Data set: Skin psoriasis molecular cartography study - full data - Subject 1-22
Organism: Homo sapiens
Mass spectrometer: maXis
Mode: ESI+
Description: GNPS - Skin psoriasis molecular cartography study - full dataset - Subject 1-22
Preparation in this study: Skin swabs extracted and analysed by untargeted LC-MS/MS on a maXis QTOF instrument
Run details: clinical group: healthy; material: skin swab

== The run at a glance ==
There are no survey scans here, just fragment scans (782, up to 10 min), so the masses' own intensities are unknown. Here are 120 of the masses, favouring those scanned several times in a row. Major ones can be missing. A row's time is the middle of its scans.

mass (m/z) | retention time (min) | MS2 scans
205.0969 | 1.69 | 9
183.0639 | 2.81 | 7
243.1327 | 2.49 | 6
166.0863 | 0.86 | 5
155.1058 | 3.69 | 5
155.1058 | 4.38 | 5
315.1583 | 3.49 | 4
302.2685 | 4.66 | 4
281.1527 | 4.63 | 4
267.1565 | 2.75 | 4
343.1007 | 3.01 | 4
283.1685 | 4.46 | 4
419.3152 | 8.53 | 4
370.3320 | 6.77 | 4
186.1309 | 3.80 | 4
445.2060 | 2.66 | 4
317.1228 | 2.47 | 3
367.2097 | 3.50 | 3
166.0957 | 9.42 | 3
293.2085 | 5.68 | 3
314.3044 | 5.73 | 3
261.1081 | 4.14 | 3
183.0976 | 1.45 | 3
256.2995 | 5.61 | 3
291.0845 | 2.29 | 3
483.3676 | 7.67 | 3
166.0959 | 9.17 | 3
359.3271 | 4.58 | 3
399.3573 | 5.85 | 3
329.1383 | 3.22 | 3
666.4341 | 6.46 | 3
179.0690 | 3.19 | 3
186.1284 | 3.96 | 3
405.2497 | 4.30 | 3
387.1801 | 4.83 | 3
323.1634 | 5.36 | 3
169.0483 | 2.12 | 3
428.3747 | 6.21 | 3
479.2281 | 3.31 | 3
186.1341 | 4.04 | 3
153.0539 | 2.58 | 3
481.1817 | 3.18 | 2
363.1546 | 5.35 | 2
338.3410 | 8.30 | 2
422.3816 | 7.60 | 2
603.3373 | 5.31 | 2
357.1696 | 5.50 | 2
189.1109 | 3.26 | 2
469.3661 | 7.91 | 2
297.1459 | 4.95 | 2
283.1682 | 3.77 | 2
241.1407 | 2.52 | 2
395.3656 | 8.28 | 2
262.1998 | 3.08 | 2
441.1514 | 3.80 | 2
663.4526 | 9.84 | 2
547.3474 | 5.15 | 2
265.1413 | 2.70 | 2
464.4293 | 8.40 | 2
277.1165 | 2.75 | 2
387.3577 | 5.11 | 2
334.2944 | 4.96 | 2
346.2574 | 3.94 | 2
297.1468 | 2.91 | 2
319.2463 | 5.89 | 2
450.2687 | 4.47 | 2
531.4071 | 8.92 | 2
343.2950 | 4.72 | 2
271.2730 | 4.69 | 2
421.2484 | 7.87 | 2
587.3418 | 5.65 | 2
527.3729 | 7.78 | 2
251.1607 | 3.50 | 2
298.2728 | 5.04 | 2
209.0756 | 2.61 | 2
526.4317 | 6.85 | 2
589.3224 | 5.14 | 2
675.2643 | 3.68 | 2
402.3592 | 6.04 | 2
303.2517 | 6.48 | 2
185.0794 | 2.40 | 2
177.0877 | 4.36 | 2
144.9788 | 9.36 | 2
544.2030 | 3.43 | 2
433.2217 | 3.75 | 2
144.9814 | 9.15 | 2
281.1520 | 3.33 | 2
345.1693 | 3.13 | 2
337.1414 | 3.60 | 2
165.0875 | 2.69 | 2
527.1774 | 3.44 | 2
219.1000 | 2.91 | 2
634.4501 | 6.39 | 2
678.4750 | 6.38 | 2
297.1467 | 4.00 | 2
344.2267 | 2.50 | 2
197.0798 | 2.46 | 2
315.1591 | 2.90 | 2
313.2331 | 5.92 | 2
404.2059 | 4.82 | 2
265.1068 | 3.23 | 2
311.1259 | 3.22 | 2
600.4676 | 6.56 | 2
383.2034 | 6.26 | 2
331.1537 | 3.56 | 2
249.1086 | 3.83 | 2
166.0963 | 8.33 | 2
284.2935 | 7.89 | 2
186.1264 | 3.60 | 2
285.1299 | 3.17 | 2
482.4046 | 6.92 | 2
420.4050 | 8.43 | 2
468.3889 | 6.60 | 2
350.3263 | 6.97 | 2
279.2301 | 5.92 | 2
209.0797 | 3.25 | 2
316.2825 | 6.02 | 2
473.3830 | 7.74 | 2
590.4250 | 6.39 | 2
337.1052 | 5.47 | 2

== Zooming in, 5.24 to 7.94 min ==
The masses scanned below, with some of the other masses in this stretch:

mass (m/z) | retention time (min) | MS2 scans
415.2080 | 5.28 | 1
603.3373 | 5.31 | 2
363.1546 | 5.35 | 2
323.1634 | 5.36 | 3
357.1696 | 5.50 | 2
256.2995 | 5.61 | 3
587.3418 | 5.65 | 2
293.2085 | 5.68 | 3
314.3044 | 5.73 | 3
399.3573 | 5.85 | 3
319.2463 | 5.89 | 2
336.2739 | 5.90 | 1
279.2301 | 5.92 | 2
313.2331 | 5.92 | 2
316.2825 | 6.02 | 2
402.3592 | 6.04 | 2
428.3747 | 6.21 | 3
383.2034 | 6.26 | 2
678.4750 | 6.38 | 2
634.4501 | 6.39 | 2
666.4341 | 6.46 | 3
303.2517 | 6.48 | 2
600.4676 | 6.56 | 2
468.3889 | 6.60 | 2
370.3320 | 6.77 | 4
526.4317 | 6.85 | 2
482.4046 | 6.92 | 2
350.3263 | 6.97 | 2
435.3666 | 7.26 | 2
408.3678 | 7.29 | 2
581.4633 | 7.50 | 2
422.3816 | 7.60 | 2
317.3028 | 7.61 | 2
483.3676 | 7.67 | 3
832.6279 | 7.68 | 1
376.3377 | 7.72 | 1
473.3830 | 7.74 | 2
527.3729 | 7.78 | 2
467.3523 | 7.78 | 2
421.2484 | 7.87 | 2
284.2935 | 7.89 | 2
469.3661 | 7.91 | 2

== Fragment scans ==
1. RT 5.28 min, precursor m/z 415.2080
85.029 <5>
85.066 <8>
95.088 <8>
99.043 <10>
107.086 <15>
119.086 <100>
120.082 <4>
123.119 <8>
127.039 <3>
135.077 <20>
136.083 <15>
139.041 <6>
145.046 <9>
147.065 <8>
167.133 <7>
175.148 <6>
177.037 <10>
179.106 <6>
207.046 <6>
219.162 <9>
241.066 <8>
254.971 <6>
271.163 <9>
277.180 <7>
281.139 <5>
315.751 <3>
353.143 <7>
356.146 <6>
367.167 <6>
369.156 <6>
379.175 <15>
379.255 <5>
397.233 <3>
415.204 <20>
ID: The ion is C22H32NaO6+. Estimated probability 0.92.
Peaks:
415.204 C22H32NaO6+ (precursor)
281.139 C15H21O5+
277.180 C17H25O3+
179.106 C11H15O2+
177.037 C4H10NaO6+
175.148 C13H19+
147.065 C6H11O4+
145.046 C4H10NaO4+
135.077 C7H12NaO+
119.086 C9H11+
107.086 C8H11+
99.043 C5H7O2+
85.066 C5H9O+
85.029 C4H5O2+

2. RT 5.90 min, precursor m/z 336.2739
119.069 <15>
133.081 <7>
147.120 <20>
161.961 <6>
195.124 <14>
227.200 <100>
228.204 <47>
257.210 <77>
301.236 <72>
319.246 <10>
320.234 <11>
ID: Tentative composition C17H38NO5+. Estimated probability 0.74.
Peaks:
319.246 C17H35O5+ loss of NH3
301.236 C17H33O4+ loss of H2O + NH3
257.210 C15H29O3+
227.200 C14H27O2+
195.124 C8H19O5+
119.069 C5H11O3+

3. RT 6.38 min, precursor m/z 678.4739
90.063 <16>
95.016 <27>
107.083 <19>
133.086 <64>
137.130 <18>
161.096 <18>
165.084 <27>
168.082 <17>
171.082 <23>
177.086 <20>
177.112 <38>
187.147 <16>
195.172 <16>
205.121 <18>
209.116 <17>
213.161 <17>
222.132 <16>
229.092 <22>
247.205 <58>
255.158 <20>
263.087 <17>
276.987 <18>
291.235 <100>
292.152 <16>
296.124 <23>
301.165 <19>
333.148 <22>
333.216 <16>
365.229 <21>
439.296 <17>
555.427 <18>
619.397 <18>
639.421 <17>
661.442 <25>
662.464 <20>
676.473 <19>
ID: Likely formula C35H64O11 ([M+NH4]+, ion C35H68NO11+). A better scan would help confirm this. Estimated probability 0.86.
Peaks:
555.427 C32H59O7+
365.229 C21H33O5+
333.148 C22H21O3+
301.165 C15H25O6+
296.124 C15H20O6+•
255.158 C14H23O4+
247.205 C17H27O+
229.092 C7H17O8+
222.132 C9H20NO5+
209.116 C12H17O3+
205.121 C13H17O2+
187.147 C14H19+
177.112 C8H17O4+
161.096 C11H13O+
133.086 C6H13O3+

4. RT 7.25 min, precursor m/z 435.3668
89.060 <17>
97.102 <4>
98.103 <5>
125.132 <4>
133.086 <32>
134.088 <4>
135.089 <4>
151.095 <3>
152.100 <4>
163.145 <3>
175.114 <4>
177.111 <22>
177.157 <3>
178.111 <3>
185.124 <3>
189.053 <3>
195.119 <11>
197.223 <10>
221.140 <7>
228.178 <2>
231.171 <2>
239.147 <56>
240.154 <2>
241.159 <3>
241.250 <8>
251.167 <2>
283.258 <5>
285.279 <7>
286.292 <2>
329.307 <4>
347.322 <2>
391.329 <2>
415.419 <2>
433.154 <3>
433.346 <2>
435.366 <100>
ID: Likely formula C24H50O6 ([M+H]+, ion C24H51O6+). A better scan would help confirm this. Estimated probability 0.90.
Peaks:
435.366 C24H51O6+ (precursor)
285.279 C18H37O2+
151.095 C6H15O4+
125.132 C9H17+
97.102 C7H13+
Structure candidates for C24H50O6 [M+H]+, most likely first:
CCCCCCCCCCCCCCOCCOCCOCCOCCOCCO, p=34%
CCCCCCCCOCCOCCOCCOCCOCCOCCCCCC, p=10%
CCCCCCCOCCOCCOCCOCCOCCOCCCCCCC, p=3%
other, p=53%

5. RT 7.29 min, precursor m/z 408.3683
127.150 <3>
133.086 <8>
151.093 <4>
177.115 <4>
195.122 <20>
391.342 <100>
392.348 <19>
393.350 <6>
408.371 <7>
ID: Likely formula C22H46O5 ([M+NH4]+, ion C22H50NO5+). A better scan would help confirm this. Estimated probability 0.74.
Peaks:
408.371 C22H50NO5+ (precursor)
391.342 C22H47O5+ loss of NH3
195.122 C8H19O5+
Structure candidates for C22H46O5 [M+NH4]+, most likely first:
2-[2-[2-(2-tetradecoxyethoxy)ethoxy]ethoxy]ethanol, CCCCCCCCCCCCCCOCCOCCOCCOCCO, p=33%
other, p=67%

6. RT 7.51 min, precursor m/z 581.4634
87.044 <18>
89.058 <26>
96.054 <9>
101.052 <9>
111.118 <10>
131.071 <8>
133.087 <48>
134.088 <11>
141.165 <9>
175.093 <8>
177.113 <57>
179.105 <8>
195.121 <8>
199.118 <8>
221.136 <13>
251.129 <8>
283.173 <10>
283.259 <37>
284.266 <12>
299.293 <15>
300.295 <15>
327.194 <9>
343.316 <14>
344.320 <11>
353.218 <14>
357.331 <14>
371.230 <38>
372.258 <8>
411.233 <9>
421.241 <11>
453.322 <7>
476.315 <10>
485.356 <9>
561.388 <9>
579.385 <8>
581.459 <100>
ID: Tentative composition C31H65O9+. A better scan would help confirm this.

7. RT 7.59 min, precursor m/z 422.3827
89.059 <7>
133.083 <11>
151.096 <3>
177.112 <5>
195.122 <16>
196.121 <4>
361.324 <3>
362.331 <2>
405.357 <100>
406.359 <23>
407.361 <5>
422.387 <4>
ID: Tentatively 2-[2-[2-(2-pentadecoxyethoxy)ethoxy]ethoxy]ethanol, CCCCCCCCCCCCCCCOCCOCCOCCOCCO or a related isomer (C23H48O5, [M+NH4]+). Estimated probability 0.65. Likely class: Organooxygen compounds.
Peaks:
422.387 C23H52NO5+ (precursor)
405.357 C23H49O5+ loss of NH3
195.122 C8H19O5+

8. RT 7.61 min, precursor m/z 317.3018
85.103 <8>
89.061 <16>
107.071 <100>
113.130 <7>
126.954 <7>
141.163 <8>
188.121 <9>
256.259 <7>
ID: By mass alone: 141.163 C10H21+, 89.061 C4H9O2+. No confident formula. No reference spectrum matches.

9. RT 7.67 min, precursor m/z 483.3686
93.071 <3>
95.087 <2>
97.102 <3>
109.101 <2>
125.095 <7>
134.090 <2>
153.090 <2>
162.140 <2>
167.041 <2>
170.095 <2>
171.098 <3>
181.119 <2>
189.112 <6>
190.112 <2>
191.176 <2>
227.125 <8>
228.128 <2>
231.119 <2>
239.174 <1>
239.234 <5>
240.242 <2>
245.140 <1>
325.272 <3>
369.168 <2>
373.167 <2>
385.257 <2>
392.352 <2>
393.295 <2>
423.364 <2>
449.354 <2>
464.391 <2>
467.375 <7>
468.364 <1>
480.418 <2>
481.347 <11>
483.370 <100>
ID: Tentative composition C28H51O6+. May be an in-source fragment.

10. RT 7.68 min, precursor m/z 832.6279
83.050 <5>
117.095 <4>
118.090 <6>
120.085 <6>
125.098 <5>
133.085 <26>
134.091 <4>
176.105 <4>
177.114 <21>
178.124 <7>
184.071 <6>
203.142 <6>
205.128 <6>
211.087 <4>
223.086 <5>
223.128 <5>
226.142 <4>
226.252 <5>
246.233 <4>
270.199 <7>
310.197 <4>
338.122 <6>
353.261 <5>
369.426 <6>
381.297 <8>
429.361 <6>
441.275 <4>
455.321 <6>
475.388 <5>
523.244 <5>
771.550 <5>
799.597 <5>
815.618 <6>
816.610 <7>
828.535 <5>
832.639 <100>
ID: Tentative composition C42H90NO14+. A better scan would help confirm this.

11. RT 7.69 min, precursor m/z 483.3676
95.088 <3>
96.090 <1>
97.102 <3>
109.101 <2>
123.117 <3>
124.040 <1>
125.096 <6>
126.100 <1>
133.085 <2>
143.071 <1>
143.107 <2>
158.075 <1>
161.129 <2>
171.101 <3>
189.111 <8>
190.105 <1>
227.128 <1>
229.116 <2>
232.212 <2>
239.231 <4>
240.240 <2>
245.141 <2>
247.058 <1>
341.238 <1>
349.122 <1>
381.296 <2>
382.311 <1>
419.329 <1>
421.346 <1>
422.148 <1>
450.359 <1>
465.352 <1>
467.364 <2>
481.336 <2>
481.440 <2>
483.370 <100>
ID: Tentative composition C28H51O6+. May be an in-source fragment.

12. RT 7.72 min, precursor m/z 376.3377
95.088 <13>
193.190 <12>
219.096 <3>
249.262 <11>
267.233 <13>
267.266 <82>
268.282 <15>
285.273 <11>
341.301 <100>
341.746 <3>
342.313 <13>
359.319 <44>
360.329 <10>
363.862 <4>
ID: Precursor loses H2O + NH3 to 341.301, C3H9NO2 to 285.273. No confident formula. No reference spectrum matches.

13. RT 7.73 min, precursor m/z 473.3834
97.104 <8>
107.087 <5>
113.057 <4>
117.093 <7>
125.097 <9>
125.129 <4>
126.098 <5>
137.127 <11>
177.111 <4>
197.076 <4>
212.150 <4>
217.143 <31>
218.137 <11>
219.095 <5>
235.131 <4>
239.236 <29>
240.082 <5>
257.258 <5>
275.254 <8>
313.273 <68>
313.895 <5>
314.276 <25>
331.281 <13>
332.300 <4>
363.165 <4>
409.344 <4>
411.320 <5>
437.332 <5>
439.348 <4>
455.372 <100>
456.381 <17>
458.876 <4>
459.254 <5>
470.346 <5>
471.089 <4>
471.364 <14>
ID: Tentative composition C27H53O6+. A better scan would help confirm this. Estimated probability 0.85.
Peaks:
455.372 C27H51O5+ loss of H2O
331.281 C19H39O4+
313.273 C19H37O3+
239.236 C16H31O+
235.131 C14H19O3+
217.143 C11H21O4+

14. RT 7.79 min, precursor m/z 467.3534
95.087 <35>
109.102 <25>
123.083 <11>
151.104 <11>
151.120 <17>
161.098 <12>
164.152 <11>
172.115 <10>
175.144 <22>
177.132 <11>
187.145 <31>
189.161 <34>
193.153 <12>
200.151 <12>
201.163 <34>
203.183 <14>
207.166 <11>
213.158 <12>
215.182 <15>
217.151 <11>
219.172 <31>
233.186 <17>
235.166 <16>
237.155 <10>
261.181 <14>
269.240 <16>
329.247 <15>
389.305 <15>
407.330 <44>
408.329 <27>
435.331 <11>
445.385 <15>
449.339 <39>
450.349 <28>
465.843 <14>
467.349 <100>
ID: Tentative composition C31H47O3+. Much of the strong signal is not assigned to this ion.

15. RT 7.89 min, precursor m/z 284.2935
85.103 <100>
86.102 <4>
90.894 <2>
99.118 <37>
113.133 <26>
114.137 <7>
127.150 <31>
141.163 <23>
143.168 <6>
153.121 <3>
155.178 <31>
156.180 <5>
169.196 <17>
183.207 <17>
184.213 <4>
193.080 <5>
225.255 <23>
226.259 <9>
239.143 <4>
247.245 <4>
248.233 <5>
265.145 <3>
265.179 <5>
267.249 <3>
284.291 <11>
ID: The ion is C18H38NO+. A better scan would help confirm this. Much of the strong signal is not assigned to this ion.

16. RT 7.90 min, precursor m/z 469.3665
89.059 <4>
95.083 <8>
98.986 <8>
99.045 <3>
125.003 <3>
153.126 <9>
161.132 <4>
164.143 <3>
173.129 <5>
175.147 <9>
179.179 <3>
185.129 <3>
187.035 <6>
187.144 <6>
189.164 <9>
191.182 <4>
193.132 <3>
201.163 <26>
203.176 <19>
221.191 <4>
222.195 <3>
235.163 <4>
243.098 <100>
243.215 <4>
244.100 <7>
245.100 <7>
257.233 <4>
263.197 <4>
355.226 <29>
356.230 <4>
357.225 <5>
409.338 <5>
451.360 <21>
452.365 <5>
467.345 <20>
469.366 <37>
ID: Tentative composition C31H49O3+. Much of the strong signal is not assigned to this ion.

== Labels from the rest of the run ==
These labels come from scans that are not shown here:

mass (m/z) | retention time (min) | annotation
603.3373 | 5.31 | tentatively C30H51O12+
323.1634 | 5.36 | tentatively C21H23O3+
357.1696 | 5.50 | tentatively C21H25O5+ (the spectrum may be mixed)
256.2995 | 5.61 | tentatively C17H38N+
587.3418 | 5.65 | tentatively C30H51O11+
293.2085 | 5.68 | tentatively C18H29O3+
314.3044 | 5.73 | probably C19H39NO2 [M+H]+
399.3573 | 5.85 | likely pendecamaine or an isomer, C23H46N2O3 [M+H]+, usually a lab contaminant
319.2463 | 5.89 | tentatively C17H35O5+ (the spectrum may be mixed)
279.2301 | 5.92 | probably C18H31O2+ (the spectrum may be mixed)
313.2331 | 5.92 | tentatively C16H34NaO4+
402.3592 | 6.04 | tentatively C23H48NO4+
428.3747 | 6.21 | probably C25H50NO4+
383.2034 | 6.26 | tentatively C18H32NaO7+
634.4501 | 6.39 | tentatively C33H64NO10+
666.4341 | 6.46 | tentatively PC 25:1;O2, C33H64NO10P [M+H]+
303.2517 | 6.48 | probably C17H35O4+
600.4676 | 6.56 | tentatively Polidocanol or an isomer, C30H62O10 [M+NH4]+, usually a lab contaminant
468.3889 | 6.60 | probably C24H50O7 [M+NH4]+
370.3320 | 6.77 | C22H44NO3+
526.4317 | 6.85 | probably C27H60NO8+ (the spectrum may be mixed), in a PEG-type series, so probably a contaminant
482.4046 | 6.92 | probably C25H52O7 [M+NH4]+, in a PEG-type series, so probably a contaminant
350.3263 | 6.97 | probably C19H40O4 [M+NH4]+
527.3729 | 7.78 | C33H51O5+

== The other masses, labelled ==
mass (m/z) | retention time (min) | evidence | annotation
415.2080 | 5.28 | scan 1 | C22H32NaO6+
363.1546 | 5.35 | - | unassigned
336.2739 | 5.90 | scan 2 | tentatively C17H38NO5+
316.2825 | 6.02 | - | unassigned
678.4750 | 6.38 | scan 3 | probably C35H64O11 [M+NH4]+
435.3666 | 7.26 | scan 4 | probably C24H50O6 [M+H]+
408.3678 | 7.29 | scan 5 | probably C22H46O5 [M+NH4]+
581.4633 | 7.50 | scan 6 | tentatively C31H65O9+
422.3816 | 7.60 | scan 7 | tentatively 2-[2-[2-(2-pentadecoxyethoxy)ethoxy]ethoxy]ethanol or an isomer, C23H48O5 [M+NH4]+, usually a lab contaminant
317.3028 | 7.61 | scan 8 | unassigned
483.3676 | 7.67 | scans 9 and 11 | tentatively C28H51O6+
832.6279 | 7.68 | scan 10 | tentatively C42H90NO14+
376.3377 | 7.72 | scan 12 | unassigned
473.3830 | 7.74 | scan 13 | tentatively C27H53O6+
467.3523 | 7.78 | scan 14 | tentatively C31H47O3+ (the spectrum may be mixed)
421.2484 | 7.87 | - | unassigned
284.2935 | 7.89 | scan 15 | probably C18H38NO+ (the spectrum may be mixed)
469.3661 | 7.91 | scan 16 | tentatively C31H49O3+ (the spectrum may be mixed)